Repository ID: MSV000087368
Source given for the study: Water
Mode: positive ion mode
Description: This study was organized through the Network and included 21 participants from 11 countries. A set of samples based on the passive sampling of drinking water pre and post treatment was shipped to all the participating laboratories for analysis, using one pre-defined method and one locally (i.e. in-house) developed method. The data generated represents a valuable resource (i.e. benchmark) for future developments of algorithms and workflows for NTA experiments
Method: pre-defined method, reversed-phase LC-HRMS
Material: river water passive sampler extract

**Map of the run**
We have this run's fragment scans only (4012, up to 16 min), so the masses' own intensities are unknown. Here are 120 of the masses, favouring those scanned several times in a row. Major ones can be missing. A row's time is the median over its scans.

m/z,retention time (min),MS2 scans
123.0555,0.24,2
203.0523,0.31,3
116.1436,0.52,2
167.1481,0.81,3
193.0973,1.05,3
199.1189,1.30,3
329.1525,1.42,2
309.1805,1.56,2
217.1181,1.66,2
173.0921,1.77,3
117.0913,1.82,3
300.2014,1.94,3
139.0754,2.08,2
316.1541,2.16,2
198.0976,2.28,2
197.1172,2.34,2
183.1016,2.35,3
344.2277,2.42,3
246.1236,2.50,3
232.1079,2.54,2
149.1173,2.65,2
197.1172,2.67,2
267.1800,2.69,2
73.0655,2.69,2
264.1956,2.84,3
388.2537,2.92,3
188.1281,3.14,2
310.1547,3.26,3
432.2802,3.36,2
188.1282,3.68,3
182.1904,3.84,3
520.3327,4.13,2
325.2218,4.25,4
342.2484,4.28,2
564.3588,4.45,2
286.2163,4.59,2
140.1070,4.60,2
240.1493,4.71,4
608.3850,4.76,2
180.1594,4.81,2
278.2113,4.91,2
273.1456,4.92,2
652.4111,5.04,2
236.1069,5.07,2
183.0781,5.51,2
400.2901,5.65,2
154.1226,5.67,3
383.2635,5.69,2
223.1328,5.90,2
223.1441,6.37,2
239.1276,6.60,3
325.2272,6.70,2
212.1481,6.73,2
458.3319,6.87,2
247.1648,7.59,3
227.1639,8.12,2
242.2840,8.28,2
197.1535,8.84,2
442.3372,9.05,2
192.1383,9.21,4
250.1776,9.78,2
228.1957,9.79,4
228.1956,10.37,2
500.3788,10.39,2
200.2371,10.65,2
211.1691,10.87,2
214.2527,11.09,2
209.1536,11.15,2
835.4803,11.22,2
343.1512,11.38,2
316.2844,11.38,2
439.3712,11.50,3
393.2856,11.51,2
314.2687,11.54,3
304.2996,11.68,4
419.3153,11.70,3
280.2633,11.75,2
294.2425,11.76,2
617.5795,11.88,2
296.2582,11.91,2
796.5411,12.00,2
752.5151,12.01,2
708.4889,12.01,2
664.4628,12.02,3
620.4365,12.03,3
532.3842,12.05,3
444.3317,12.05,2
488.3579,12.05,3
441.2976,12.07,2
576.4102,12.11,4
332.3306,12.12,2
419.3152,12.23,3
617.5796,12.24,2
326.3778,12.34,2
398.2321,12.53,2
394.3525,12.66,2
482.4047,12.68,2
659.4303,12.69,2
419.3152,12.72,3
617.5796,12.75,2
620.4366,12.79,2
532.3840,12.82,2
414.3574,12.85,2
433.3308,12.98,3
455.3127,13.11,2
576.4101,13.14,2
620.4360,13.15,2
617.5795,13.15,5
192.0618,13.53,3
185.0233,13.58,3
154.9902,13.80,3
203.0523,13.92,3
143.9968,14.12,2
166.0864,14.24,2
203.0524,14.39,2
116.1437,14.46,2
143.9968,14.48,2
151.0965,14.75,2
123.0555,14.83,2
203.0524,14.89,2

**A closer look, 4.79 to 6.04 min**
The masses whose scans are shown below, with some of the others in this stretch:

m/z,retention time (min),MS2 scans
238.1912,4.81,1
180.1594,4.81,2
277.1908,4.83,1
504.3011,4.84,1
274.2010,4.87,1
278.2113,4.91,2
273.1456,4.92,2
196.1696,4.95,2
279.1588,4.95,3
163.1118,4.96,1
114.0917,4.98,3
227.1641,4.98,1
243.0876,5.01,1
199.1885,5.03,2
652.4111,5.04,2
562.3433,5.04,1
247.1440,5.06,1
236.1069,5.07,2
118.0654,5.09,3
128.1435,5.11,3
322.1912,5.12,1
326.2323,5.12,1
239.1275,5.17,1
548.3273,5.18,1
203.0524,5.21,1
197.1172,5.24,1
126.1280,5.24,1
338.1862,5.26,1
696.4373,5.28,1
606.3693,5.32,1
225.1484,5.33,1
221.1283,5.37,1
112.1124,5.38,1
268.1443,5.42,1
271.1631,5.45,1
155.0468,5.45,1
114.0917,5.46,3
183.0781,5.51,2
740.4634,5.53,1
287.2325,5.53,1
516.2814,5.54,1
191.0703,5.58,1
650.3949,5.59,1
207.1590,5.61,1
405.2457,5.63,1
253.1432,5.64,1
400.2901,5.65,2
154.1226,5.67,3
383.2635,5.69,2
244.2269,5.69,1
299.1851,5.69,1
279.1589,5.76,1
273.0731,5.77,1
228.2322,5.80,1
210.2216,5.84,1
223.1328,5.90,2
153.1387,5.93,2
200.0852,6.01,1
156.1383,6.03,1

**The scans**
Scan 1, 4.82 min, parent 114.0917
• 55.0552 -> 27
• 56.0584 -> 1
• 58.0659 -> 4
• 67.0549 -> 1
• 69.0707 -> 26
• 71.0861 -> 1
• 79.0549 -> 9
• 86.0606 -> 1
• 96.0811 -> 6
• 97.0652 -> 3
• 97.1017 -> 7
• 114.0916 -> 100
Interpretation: [M+H]+ of C6H11NO; best candidate, uncertain: Caprolactam, OC1=NCCCCC1. Estimated probability 0.54.
Chance of each structure for C6H11NO [M+H]+: Caprolactam, OC1=NCCCCC1 (54%); Cyclohexanone oxime, ON=C1CCCCC1 (7%); something else (39%)
Annotated peaks: 55.0552: C4H7+ (loss of C2H5NO); 58.0659: C3H8N+ (loss of C3H4O); 67.0549: C5H7+ (loss of CH5NO); 69.0707: C5H9+ (loss of CH3NO); 71.0861: C5H11+ (loss of HNCO); 79.0549: C6H7+ (loss of H2O + NH3); 86.0606: C4H8NO+ (loss of C2H4); 96.0811: C6H10N+ (loss of H2O); 97.0652: C6H9O+ (loss of NH3); 114.0916: C6H12NO+ precursor

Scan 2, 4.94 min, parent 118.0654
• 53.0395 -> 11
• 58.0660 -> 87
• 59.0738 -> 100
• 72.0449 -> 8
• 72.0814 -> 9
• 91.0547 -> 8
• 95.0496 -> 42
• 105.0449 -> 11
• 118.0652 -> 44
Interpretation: Composition C8H8N+; not identified further.

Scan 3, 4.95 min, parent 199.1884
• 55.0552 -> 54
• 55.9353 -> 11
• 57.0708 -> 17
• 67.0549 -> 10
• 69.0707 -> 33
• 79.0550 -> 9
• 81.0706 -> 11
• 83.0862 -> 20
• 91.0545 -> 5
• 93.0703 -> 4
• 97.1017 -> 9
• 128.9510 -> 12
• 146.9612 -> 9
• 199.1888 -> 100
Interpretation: Composition C12H24NO+; not identified further. The selected precursor is its M+1 isotope peak. Estimated probability 0.98.

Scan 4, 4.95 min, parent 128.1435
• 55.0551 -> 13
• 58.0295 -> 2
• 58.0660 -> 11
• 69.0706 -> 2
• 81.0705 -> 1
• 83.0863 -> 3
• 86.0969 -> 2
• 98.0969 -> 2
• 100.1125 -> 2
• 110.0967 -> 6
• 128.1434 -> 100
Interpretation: Ion C8H18N+, likely [M+H]+ of C8H17N; structure open. Estimated probability 0.85.
Chance of each structure for C8H17N [M+H]+: N-ethylhex-2-en-1-amine, CCCC=CCNCC (21%); N-Ethyl-hexahydro-1H-azepine, CCN1CCCCCC1 (5%); N-Ethylcyclohexylamine, CCNC1CCCCC1 (3%); something else (71%)
Annotated peaks: 55.0551: C4H7+ (loss of C4H11N); 58.0660: C3H8N+ (loss of C5H10); 69.0706: C5H9+ (loss of C3H9N); 83.0863: C6H11+ (loss of C2H7N); 86.0969: C5H12N+ (loss of C3H6); 98.0969: C6H12N+ (loss of C2H6); 100.1125: C6H14N+ (loss of C2H4); 128.1434: C8H18N+ precursor

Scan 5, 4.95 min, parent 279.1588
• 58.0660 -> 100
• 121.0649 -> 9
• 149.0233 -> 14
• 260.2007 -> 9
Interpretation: Ion C16H23O4+, likely [M+H]+ of C16H22O4; structure open. Much of the strong signal is not assigned to this ion.

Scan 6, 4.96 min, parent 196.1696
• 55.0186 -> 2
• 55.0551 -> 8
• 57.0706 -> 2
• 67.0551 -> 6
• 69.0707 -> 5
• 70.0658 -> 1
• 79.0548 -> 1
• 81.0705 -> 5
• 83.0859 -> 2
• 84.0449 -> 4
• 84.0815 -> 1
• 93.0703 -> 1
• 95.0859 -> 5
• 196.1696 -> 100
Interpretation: Ion C12H22NO+, likely [M+H]+ of C12H21NO; structure open. Estimated probability 0.75.
Chance of each structure for C12H21NO [M+H]+: 5-[(E)-oct-1-enyl]pyrrolidin-2-one, CCCCCCC=CC1CCC(=O)N1 (17%); something else (83%)
Annotated peaks: 55.0186: C3H3O+; 55.0551: C4H7+; 57.0706: C4H9+; 67.0551: C5H7+; 69.0707: C5H9+; 70.0658: C4H8N+; 79.0548: C6H7+; 81.0705: C6H9+; 83.0859: C6H11+; 84.0449: C4H6NO+; 84.0815: C5H10N+; 93.0703: C7H9+; 95.0859: C7H11+; 196.1696: C12H22NO+ precursor

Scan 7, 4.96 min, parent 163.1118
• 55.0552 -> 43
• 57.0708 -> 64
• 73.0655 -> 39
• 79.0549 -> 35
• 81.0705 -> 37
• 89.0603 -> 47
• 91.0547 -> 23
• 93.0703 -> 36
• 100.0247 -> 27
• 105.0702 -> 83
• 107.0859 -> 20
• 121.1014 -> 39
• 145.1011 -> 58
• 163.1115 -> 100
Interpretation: Composition C11H15O+; not identified further. Estimated probability 1.00.
Annotated peaks: 55.0552: C4H7+; 57.0708: C4H9+; 73.0655: C4H9O+ (loss of C7H6); 79.0549: C6H7+ (loss of C5H8O); 81.0705: C6H9+ (loss of C5H6O); 91.0547: C7H7+ (loss of C4H8O); 93.0703: C7H9+ (loss of C4H6O); 105.0702: C8H9+ (loss of C3H6O); 107.0859: C8H11+ (loss of C3H4O); 121.1014: C9H13+ (loss of C2H2O); 145.1011: C11H13+ (loss of H2O); 163.1115: C11H15O+ precursor

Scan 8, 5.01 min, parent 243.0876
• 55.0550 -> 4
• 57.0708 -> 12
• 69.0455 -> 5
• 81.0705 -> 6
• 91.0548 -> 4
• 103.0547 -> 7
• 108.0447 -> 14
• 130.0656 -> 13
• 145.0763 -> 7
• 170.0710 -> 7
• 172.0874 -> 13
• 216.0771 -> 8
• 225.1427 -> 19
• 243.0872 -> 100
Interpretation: Ion formula probably C12H11N4O2+. Estimated probability 0.88. Class: Pteridines and derivatives.
Annotated peaks: 55.0550: C4H7+; 69.0455: C3H5N2+; 91.0548: C7H7+; 103.0547: C8H7+; 108.0447: C6H6NO+; 130.0656: C9H8N+; 145.0763: C9H9N2+ (loss of C3H2N2O2); 170.0710: C10H8N3+ (loss of C2H3NO2); 172.0874: C10H10N3+ (loss of C2HNO2); 216.0771: C11H10N3O2+ (loss of HCN); 243.0872: C12H11N4O2+ precursor

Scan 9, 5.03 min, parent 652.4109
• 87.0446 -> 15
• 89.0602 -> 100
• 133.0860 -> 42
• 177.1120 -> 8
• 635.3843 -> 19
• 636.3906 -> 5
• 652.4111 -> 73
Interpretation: [M+NH4]+ of C28H58O15. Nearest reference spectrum HO-PEG14-OH, OCCOCCOCCOCCOCCOCCOCCOCCOCCOCCOCCOCCOCCOCCO; the fit is partial, so an isomer is as likely.
Annotated peaks: 87.0446: C4H7O2+; 89.0602: C4H9O2+; 133.0860: C6H13O3+; 177.1120: C8H17O4+; 652.4111: C28H62NO15+ precursor

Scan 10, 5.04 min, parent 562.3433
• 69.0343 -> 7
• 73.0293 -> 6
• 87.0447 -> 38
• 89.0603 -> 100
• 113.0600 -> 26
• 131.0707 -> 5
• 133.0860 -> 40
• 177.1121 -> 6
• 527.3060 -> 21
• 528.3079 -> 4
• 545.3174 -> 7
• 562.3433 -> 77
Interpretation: Ion C24H52NO13+, likely [M+NH4]+ of C24H48O13; structure open. Estimated probability 0.92.
Chance of each structure for C24H48O13 [M+NH4]+: COC(=O)CCOCCOCCOCCOCCOCCOCCOCCOCCOCCOCCO (40%); O=C(O)CCCOCCOCCOCCOCCOCCOCCOCCOCCOCCOCCO (in silico) (4%); something else (56%)
Annotated peaks: 69.0343: C4H5O+; 73.0293: C3H5O2+; 87.0447: C4H7O2+; 89.0603: C4H9O2+; 113.0600: C6H9O2+; 131.0707: C6H11O3+; 133.0860: C6H13O3+; 177.1121: C8H17O4+; 527.3060: C24H47O12+ (loss of H2O + NH3); 545.3174: C24H49O13+ (loss of NH3); 562.3433: C24H52NO13+ precursor

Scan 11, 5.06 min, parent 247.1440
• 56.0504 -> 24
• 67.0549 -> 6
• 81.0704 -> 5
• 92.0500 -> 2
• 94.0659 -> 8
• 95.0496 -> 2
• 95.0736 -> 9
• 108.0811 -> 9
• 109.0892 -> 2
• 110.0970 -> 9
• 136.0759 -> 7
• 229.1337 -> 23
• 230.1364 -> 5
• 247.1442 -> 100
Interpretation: Composition C14H19N2O2+; not identified further. Estimated probability 1.00. Class: Azoles.
Annotated peaks: 56.0504: C3H6N+; 67.0549: C5H7+; 81.0704: C6H9+; 92.0500: C6H6N+; 94.0659: C6H8N+; 95.0496: C6H7O+; 108.0811: C7H10N+; 110.0970: C7H12N+; 136.0759: C8H10NO+; 229.1337: C14H17N2O+ (loss of H2O); 247.1442: C14H19N2O2+ precursor

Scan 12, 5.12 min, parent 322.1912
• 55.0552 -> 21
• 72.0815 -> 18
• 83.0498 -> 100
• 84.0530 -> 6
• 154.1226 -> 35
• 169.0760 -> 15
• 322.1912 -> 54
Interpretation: Ion formula probably C20H24N3O+. Estimated probability 0.83.
Annotated peaks: 55.0552: C4H7+; 72.0815: C4H10N+; 83.0498: C5H7O+; 154.1226: C9H16NO+; 169.0760: C11H9N2+; 322.1912: C20H24N3O+ precursor

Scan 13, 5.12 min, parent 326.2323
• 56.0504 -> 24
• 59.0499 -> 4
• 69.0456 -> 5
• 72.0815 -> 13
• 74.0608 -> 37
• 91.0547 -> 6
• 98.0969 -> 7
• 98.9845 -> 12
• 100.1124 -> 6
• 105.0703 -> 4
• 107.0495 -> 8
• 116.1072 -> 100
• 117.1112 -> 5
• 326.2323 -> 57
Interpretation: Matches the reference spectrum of Bisoprolol. Formula C18H31NO4, ion [M+H]+, structure CC(C)NCC(O)COc1ccc(COCCOC(C)C)cc1.
Annotated peaks: 56.0504: C3H6N+; 72.0815: C4H10N+ from *CNC(C)C; 74.0608: C3H8NO+; 91.0547: C7H7+ benzyl/tropylium; 98.0969: C6H12N+; 100.1124: C6H14N+; 105.0703: C8H9+; 107.0495: C7H7O+ hydroxybenzyl; 116.1072: C6H14NO+ from *CC(O)CNC(C)C; 326.2323: C18H32NO4+ precursor

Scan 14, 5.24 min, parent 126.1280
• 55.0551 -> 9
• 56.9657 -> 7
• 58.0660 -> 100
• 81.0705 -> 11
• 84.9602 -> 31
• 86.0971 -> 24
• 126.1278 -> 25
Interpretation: Ion formula probably C8H16N+. Estimated probability 0.68.
Annotated peaks: 55.0551: C4H7+ (loss of C4H9N); 58.0660: C3H8N+ (loss of C5H8); 81.0705: C6H9+ (loss of C2H7N); 86.0971: C5H12N+ (loss of C3H4); 126.1278: C8H16N+ precursor

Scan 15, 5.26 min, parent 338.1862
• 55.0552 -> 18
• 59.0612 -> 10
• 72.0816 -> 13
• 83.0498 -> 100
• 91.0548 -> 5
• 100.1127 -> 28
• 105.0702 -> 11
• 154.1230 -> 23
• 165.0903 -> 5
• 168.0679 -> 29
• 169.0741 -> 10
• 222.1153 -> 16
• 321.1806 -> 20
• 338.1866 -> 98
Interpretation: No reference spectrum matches. Ranked ion formulas (unconfirmed): C20H24N3O2+ 0.76. If right, neutral C20H23N3O2, [M+H]+. If C20H24N3O2+: peaks explained: 154.1230 C9H16NO+, 105.0702 C8H9+, 100.1127 C6H14N+, 91.0548 C7H7+, 83.0498 C5H7O+, 72.0816 C4H10N+, 59.0612 C2H7N2+, 55.0552 C4H7+.

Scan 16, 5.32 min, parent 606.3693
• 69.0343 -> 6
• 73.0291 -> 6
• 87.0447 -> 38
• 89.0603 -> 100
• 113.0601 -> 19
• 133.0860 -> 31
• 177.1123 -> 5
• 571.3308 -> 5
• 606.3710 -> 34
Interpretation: Ion C26H56NO14+, likely [M+NH4]+ of C26H52O14; structure open. Estimated probability 0.97.
Chance of each structure for C26H52O14 [M+NH4]+: COC(=O)CCOCCOCCOCCOCCOCCOCCOCCOCCOCCOCCOCCO (27%); OCCOCCOCCOCCOCCOCCOC=COCCOCCOCCOCCOCCOCCO (in silico) (4%); CC(=O)OCCOCCOCCOCCOCCOCCOCCOCCOCCOCCOCCOCCO (in silico) (3%); something else (66%)
Annotated peaks: 69.0343: C4H5O+; 73.0291: C3H5O2+; 87.0447: C4H7O2+; 89.0603: C4H9O2+; 113.0601: C6H9O2+; 133.0860: C6H13O3+; 177.1123: C8H17O4+; 606.3710: C26H56NO14+ precursor

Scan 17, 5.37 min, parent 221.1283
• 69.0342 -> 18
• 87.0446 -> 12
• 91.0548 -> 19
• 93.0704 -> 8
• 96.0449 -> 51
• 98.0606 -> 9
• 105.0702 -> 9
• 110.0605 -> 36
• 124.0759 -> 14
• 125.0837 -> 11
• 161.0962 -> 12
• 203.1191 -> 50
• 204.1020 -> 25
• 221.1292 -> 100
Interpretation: Ion C12H17N2O2+, likely [M+H]+ of C12H16N2O2; structure open. Estimated probability 0.83.
Annotated peaks: 69.0342: C4H5O+; 87.0446: C4H7O2+; 91.0548: C7H7+; 93.0704: C7H9+; 96.0449: C5H6NO+; 98.0606: C5H8NO+; 105.0702: C8H9+; 110.0605: C6H8NO+; 124.0759: C7H10NO+ (loss of C5H7NO); 161.0962: C11H13O+ (loss of CH4N2O); 203.1191: C12H15N2O+ (loss of H2O); 204.1020: C12H14NO2+ (loss of NH3); 221.1292: C12H17N2O2+ precursor

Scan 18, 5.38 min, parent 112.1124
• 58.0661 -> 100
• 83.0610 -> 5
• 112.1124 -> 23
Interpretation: Composition C7H14N+; not identified further. Estimated probability 0.91.
Chance of each structure for C7H14N [M]+: 1,1-dimethyl-3,6-dihydro-2H-pyridin-1-ium, C[N+]1(C)CC=CCC1 (41%); C=CC1CC[N+]1(C)C (in silico) (3%); something else (56%)
Annotated peaks: 58.0661: C3H8N+ (loss of C4H6); 112.1124: C7H14N+ precursor

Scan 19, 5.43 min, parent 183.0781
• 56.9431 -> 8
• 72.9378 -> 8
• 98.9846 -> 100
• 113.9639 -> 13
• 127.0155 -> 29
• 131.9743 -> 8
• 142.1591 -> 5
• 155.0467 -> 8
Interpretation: [M+H]+ of C6H15O4P: Triethyl phosphate, CCOP(=O)(OCC)OCC. Estimated probability 0.96.
Chance of each structure for C6H15O4P [M+H]+: Triethyl phosphate, CCOP(=O)(OCC)OCC (96%); something else (4%)
Annotated peaks: 98.9846: H4O4P+ (loss of C6H12); 127.0155: C2H8O4P+ (loss of C4H8); 155.0467: C4H12O4P+ (loss of C2H4)

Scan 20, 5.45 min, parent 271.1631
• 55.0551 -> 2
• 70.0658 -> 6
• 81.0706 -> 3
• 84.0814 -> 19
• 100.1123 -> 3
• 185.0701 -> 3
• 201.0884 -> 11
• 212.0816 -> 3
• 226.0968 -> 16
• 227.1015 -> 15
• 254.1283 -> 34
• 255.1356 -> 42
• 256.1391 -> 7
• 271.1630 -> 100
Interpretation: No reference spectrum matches. No confident formula. Low-mass fragments fit 100.1123 C6H14N+, 84.0814 C5H10N+, 70.0658 C4H8N+.

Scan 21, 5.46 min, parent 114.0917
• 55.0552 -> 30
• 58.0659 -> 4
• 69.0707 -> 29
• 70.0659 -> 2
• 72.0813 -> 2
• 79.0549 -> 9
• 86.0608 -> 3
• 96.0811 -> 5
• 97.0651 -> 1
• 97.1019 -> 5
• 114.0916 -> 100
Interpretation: Composition C6H12NO+; not identified further. Estimated probability 1.00.
Annotated peaks: 55.0552: C4H7+ (loss of C2H5NO); 58.0659: C3H8N+ (loss of C3H4O); 69.0707: C5H9+ (loss of CH3NO); 70.0659: C4H8N+ (loss of C2H4O); 72.0813: C4H10N+ (loss of C2H2O); 79.0549: C6H7+ (loss of H2O + NH3); 86.0608: C4H8NO+ (loss of C2H4); 96.0811: C6H10N+ (loss of H2O); 97.0651: C6H9O+ (loss of NH3); 114.0916: C6H12NO+ precursor

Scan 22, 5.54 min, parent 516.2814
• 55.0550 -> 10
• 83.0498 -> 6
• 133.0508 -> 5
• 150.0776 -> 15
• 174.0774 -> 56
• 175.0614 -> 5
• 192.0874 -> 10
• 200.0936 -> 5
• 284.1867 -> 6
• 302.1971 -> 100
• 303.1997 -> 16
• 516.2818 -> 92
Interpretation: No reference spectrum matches. Ranked ion formulas (unconfirmed): C26H38N5O6+ 0.15. Low-mass fragments fit 174.0774 C8H8N5+, 150.0776 C6H8N5+, 133.0508 C6H5N4+, 83.0498 C5H7O+.

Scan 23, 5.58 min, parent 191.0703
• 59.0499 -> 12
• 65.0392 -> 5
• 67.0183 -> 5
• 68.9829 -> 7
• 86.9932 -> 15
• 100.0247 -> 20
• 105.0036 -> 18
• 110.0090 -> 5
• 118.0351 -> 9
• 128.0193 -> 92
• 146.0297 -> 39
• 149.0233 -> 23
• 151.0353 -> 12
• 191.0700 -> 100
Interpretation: Ion formula probably C11H11O3+. The call may need more than this one scan. Much of the strong signal is not assigned to this ion.

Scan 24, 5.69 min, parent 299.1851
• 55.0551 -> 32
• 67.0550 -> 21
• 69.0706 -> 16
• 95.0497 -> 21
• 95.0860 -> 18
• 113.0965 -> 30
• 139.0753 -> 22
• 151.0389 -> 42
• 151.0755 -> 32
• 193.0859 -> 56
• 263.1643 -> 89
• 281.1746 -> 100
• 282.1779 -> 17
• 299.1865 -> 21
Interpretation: Ion C16H27O5+, likely [M+H]+ of C16H26O5; structure open. Estimated probability 0.97.
Annotated peaks: 55.0551: C4H7+; 67.0550: C5H7+; 69.0706: C5H9+; 95.0497: C6H7O+; 95.0860: C7H11+; 113.0965: C7H13O+; 139.0753: C8H11O2+; 151.0389: C8H7O3+; 151.0755: C9H11O2+; 263.1643: C16H23O3+ (loss of 2 H2O); 281.1746: C16H25O4+ (loss of H2O); 299.1865: C16H27O5+ precursor

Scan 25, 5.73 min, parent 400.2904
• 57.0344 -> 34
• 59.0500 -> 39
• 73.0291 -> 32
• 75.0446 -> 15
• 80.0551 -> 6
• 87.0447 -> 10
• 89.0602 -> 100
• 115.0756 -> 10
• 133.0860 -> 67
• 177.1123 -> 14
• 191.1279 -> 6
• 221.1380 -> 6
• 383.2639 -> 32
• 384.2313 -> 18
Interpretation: Ion C18H42NO8+, likely [M+NH4]+ of C18H38O8; structure open. Estimated probability 0.93.
Annotated peaks: 57.0344: C3H5O+; 59.0500: C3H7O+; 73.0291: C3H5O2+; 75.0446: C3H7O2+; 87.0447: C4H7O2+; 89.0602: C4H9O2+; 115.0756: C6H11O2+; 133.0860: C6H13O3+; 177.1123: C8H17O4+; 191.1279: C9H19O4+; 383.2639: C18H39O8+ (loss of NH3)

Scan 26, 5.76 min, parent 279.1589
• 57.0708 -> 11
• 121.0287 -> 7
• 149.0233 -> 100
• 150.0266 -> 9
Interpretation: Dibutyl phthalate, C16H22O4, [M+H]+, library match (level 2). SMILES C(CCC)OC(=O)c1ccccc1C(=O)OCCCC The isomer Diisobutyl phthalate (CC(C)COC(=O)c1ccccc1C(=O)OCC(C)C) fits about as well.
Annotated peaks: 57.0708: C4H9+; 121.0287: C7H5O2+; 149.0233: C8H5O3+

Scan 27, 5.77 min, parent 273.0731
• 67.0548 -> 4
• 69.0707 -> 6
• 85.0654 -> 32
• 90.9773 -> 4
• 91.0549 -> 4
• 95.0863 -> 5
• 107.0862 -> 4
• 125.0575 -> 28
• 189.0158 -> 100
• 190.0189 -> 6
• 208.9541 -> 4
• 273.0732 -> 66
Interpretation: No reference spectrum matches. Ranked ion formulas (unconfirmed): C8H18O8P+ 0.67; C13H14NaO5+ 0.19. If right, neutral C8H17O8P, [M+H]+. If C8H18O8P+: fragment formulas: 189.0158 C3H10O7P+, 107.0862 C8H11+, 95.0863 C7H11+, 91.0549 C7H7+, 85.0654 C5H9O+, 69.0707 C5H9+, 67.0548 C5H7+.

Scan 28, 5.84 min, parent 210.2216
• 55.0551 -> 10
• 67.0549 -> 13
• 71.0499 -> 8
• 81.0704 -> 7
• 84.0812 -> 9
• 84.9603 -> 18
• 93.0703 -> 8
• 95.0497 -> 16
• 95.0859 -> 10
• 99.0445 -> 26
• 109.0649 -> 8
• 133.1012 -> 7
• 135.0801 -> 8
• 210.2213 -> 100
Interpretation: Ion formula probably C14H28N+. The call may need more than this one scan.

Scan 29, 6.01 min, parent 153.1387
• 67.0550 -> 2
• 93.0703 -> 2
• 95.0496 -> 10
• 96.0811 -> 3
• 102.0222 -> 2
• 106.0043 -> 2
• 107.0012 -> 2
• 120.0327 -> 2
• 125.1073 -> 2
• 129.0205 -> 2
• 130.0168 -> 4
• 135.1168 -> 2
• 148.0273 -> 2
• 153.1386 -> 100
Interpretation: Ion formula probably C9H17N2+.

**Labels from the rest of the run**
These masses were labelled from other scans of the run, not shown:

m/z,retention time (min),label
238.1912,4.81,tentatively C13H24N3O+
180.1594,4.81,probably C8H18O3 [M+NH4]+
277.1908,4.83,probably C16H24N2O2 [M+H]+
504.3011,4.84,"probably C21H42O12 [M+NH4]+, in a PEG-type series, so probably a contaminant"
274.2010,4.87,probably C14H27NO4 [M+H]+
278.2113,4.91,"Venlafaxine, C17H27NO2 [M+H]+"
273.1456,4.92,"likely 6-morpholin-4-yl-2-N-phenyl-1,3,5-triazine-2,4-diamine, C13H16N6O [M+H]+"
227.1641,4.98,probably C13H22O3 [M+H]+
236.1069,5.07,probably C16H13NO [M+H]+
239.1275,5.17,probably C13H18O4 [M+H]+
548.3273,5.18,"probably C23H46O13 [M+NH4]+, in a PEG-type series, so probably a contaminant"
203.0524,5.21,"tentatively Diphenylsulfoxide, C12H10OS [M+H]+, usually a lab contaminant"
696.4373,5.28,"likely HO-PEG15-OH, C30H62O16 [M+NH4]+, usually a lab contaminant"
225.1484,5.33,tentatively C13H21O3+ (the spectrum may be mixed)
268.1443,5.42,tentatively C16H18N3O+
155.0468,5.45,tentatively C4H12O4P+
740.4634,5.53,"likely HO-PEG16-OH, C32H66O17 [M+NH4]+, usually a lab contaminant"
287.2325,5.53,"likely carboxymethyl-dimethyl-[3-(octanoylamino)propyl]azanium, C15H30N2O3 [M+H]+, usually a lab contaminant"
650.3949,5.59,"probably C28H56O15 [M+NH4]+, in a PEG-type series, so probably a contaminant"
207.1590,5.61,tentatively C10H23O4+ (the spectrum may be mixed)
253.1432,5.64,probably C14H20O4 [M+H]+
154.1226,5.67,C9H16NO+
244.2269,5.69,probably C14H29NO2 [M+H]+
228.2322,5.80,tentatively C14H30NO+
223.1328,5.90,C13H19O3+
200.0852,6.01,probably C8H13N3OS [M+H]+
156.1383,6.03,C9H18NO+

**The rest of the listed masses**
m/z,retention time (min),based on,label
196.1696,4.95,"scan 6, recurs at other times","probably C12H21NO [M+H]+ (perhaps background, or a peak's tail)"
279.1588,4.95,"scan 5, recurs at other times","probably C16H22O4 [M+H]+ (the spectrum may be mixed) (perhaps background, or a peak's tail)"
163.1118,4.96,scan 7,C11H15O+
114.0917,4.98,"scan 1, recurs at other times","tentatively Caprolactam, C6H11NO [M+H]+, usually a lab contaminant (perhaps background, or a peak's tail)"
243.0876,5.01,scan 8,tentatively C12H11N4O2+
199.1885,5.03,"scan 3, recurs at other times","perhaps an isotope peak of C12H24NO+ (perhaps background, or a peak's tail)"
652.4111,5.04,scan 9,"tentatively HO-PEG14-OH or an isomer, C28H58O15 [M+NH4]+, usually a lab contaminant"
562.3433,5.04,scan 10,"probably C24H48O13 [M+NH4]+, in a PEG-type series, so probably a contaminant"
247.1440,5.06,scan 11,C14H19N2O2+
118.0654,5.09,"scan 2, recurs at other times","probably C8H8N+ (perhaps background, or a peak's tail)"
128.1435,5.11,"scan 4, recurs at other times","probably C8H17N [M+H]+ (perhaps background, or a peak's tail)"
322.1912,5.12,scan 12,tentatively C20H24N3O+
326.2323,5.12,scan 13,"putatively Bisoprolol, C18H31NO4 [M+H]+"
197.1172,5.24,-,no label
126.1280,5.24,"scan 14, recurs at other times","tentatively C8H16N+ (perhaps background, or a peak's tail)"
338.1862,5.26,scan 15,no label
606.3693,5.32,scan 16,"probably C26H52O14 [M+NH4]+, in a PEG-type series, so probably a contaminant"
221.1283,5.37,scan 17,probably C12H16N2O2 [M+H]+
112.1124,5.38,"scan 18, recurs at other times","C7H14N+ (perhaps background, or a peak's tail)"
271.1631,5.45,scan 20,no label
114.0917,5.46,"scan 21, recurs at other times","C6H12NO+ (perhaps background, or a peak's tail)"
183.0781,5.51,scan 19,"Triethyl phosphate, C6H15O4P [M+H]+, usually a lab contaminant"
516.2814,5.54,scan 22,no label
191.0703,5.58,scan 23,tentatively C11H11O3+ (the spectrum may be mixed)
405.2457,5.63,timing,probably [M+Na]+ of the molecule that gives 400.2901 (C18H38O8)
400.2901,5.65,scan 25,probably C18H38O8 [M+NH4]+
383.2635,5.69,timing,probably [M+H]+ of the molecule that gives 400.2901 (C18H38O8)
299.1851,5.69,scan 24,probably C16H26O5 [M+H]+
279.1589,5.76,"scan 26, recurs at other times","putatively Dibutyl phthalate or an isomer, C16H22O4 [M+H]+, usually a lab contaminant (perhaps background, or a peak's tail)"
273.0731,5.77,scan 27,no label
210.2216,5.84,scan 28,tentatively C14H28N+
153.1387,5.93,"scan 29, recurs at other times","tentatively C9H17N2+ (perhaps background, or a peak's tail)"

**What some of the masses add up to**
- At 5.65 min, 3 masses probably come from one molecule, C18H38O8: 400.2901 [M+NH4]+, 383.2635 [M+H]+ and 405.2457 [M+Na]+.